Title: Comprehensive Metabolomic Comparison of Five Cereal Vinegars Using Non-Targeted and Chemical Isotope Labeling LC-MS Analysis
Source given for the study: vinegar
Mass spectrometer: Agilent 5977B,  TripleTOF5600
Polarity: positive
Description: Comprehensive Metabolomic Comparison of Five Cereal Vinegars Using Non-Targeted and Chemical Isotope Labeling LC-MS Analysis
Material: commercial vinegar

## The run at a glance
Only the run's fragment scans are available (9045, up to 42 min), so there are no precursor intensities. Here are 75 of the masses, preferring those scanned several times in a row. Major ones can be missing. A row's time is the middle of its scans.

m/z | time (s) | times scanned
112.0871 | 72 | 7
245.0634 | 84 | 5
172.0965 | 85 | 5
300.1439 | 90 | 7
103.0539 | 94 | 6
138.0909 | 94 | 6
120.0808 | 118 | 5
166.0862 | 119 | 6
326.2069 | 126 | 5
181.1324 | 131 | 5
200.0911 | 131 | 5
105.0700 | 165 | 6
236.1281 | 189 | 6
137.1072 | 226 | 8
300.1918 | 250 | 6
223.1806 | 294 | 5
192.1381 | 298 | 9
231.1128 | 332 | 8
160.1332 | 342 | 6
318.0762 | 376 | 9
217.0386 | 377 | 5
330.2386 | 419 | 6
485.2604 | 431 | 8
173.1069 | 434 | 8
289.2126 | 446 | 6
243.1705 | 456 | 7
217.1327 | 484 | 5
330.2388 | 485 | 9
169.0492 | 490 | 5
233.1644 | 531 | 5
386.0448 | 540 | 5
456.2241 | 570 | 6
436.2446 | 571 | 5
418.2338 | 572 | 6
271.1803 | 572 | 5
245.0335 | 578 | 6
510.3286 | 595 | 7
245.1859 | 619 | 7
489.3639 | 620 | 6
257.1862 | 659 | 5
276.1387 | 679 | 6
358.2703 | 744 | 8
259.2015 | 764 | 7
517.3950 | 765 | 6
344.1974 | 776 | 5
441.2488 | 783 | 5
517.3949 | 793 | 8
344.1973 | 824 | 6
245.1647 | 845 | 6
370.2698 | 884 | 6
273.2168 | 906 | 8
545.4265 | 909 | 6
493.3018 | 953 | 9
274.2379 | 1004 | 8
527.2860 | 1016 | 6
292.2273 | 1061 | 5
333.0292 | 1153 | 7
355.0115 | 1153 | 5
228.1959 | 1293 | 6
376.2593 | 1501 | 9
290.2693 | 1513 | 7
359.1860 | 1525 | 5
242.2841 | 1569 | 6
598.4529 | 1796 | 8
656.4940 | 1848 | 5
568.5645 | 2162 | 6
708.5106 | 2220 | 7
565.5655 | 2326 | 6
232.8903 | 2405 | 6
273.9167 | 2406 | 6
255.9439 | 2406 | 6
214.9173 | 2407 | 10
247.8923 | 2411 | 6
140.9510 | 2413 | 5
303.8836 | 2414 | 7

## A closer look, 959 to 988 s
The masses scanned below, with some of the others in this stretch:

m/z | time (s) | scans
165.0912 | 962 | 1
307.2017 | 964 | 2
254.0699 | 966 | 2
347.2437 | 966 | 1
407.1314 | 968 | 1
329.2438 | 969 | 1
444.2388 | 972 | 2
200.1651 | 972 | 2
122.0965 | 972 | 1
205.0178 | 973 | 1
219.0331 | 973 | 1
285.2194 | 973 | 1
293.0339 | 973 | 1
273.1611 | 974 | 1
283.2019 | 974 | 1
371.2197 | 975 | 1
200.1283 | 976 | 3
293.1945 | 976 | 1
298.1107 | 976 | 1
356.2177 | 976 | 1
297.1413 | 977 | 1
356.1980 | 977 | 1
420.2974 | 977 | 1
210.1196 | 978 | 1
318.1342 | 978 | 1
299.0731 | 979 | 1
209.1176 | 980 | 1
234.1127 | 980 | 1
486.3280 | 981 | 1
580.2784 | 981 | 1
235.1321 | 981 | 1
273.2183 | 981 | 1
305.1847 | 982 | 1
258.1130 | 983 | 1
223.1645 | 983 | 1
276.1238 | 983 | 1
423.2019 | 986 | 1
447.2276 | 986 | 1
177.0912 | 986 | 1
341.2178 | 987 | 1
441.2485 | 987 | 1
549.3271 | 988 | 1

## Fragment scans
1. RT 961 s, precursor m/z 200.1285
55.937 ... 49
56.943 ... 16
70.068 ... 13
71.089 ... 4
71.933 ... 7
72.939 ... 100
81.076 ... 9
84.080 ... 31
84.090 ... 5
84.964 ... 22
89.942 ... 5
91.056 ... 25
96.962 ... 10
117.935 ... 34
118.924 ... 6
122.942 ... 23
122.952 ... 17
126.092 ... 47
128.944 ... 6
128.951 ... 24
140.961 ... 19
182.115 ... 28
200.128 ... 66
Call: Small ions: 126.092 C7H12NO+, 84.080 C5H10N+. Possible markers: 84.080 (lysine or pipecolate immonium). No confident formula. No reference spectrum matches.

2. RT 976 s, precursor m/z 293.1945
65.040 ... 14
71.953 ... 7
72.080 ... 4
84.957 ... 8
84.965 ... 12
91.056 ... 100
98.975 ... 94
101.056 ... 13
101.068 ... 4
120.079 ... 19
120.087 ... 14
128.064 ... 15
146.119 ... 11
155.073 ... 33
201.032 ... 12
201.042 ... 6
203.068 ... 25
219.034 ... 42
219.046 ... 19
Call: Small ions: 146.119 C7H16NO2+, 65.040 C5H5+. No confident formula. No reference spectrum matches.

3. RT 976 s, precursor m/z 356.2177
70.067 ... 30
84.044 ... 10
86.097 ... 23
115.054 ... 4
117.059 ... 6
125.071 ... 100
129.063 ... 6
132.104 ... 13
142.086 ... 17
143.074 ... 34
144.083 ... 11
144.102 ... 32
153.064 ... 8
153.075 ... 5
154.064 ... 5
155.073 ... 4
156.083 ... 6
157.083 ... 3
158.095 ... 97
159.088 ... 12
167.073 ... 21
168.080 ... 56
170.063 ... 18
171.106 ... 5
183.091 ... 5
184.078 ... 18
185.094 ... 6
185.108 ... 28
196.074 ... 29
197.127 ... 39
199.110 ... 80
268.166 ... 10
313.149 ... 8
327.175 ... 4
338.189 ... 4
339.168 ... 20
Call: Tentative composition C17H30N3O5+. This spectrum alone may not be enough to confirm it. Estimated probability 0.67.
Peak assignments:
  84.044 C4H6NO+
  86.097 C5H12N+
  125.071 C6H9N2O+
  142.086 C7H12NO2+
  143.074 C10H9N+•
  144.102 C7H14NO2+
  153.075 C5H13O5+
  167.073 C12H9N+•
  168.080 C12H10N+
  183.091 C12H11N2+
  185.108 C12H13N2+
  196.074 C10H12O4+•
  268.166 C13H22N3O3+ (loss of C4H8O2)

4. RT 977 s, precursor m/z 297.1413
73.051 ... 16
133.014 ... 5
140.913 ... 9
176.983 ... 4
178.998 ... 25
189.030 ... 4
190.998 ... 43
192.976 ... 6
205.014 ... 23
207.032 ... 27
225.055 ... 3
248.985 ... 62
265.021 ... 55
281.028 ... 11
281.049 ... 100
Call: Reads as siloxane background ion. Estimated probability 0.95.

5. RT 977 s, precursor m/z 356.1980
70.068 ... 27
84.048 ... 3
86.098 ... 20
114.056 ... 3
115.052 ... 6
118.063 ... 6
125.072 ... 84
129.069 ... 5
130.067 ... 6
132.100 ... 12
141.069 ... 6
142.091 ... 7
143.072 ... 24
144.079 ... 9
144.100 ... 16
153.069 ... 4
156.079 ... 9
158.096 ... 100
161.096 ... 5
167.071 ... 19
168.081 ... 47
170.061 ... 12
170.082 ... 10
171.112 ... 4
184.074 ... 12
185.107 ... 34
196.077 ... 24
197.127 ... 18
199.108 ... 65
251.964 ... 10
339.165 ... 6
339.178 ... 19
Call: Small ions: 141.069 C11H9+, 125.072 C6H9N2O+, 86.098 C5H12N+. No confident formula. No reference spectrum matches.

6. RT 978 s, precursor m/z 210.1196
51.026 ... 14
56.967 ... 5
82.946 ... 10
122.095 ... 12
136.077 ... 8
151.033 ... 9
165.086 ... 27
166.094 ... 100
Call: Tentative composition C12H17O3+. What was isolated is the M+1 isotope of that ion.

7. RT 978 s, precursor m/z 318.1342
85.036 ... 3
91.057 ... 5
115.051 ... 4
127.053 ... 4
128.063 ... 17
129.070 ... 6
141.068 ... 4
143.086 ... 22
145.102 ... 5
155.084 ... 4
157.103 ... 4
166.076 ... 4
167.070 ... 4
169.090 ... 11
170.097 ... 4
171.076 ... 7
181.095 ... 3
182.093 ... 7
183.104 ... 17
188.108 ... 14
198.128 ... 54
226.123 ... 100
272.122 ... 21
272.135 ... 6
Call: Likely formula C17H19NO5 ([M+H]+, ion C17H20NO5+). Estimated probability 0.84.
Peak assignments:
  128.063 C10H8+•
  129.070 C10H9+
  143.086 C11H11+
  145.102 C11H13+
  167.070 C9H11O3+
  170.097 C12H12N+
  183.104 C13H13N+•
  188.108 C12H14NO+
  198.128 C14H16N+
  226.123 C15H16NO+ (loss of C2H4O4)

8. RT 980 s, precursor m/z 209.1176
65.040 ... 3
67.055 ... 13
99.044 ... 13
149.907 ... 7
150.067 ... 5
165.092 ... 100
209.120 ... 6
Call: Ion formula C12H17O3+; adduct and structure open. Estimated probability 0.98.
Peak assignments:
  67.055 C5H7+
  99.044 C5H7O2+
  165.092 C10H13O2+ (loss of C2H4O)
  209.120 precursor

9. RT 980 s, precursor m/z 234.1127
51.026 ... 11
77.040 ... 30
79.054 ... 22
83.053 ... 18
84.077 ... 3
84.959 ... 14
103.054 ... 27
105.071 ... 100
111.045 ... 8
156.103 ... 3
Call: Ion formula C13H16NO3+; adduct and structure open. Estimated probability 0.96.
Peak assignments:
  77.040 C6H5+
  79.054 C6H7+
  103.054 C8H7+
  105.071 C8H9+
  111.045 C6H7O2+

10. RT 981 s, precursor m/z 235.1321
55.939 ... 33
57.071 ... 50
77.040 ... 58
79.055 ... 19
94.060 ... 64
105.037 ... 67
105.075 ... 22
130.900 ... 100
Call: Tentative composition C14H19O3+. This spectrum alone may not be enough to confirm it.

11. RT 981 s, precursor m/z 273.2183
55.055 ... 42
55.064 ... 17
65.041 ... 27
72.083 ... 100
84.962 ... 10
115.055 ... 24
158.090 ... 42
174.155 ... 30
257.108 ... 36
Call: Small ions: 55.055 C4H7+. No confident formula. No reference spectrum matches.

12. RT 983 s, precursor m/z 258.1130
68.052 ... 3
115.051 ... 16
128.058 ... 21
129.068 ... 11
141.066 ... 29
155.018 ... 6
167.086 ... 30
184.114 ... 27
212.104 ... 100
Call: Tentative composition C15H16NO3+.

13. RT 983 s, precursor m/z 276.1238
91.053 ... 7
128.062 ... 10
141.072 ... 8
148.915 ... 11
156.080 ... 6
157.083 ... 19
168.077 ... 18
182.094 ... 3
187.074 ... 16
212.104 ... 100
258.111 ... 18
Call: Tentative composition C15H18NO4+. This ion alone may not settle the call. Estimated probability 0.53.
Peak assignments:
  128.062 C10H8+•
  212.104 C11H16O4+•

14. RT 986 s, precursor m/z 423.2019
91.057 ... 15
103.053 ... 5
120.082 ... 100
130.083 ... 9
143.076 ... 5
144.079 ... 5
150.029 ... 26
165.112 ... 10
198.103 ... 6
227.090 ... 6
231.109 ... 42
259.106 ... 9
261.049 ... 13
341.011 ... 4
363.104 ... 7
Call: Tentative composition C23H27N4O4+.

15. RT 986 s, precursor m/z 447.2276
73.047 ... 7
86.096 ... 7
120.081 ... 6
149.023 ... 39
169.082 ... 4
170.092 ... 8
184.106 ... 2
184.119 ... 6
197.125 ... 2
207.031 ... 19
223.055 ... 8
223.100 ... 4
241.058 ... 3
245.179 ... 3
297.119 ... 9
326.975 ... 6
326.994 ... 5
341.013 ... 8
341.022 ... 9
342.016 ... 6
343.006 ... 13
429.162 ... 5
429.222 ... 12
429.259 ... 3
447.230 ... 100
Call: Small ions: 120.081 C8H10N+, 86.096 C5H12N+. Possible markers: 120.081 (phenylalanine immonium), 86.096 (leucine or isoleucine immonium). No confident formula. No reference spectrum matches.

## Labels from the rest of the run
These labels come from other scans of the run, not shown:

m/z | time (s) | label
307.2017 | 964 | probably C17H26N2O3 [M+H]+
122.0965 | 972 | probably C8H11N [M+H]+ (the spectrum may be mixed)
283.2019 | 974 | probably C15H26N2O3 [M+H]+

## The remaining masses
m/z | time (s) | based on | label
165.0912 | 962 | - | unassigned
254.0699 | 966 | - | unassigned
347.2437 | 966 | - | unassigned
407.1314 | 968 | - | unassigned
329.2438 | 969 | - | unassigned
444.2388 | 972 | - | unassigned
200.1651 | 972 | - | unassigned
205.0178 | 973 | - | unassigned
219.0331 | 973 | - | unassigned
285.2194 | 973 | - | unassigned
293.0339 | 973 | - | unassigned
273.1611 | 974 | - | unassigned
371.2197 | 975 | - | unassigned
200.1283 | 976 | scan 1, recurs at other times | unassigned (perhaps background, or a peak's tail)
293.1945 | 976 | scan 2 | unassigned
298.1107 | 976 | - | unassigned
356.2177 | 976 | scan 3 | tentatively C17H30N3O5+
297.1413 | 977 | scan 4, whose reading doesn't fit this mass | unassigned
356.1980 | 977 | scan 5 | unassigned
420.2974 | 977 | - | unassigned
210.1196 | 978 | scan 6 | perhaps an isotope peak of C12H17O3+
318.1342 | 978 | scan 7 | probably C17H19NO5 [M+H]+
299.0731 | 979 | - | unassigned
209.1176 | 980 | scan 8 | C12H17O3+
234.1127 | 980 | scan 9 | C13H16NO3+
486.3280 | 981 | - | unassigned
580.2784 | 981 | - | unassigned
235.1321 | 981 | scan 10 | tentatively C14H19O3+
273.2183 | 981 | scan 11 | unassigned
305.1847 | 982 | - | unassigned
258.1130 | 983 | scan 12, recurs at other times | tentatively C15H16NO3+ (perhaps background, or a peak's tail)
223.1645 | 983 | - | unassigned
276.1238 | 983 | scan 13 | tentatively C15H18NO4+
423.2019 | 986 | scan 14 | tentatively C23H27N4O4+
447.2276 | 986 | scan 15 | unassigned
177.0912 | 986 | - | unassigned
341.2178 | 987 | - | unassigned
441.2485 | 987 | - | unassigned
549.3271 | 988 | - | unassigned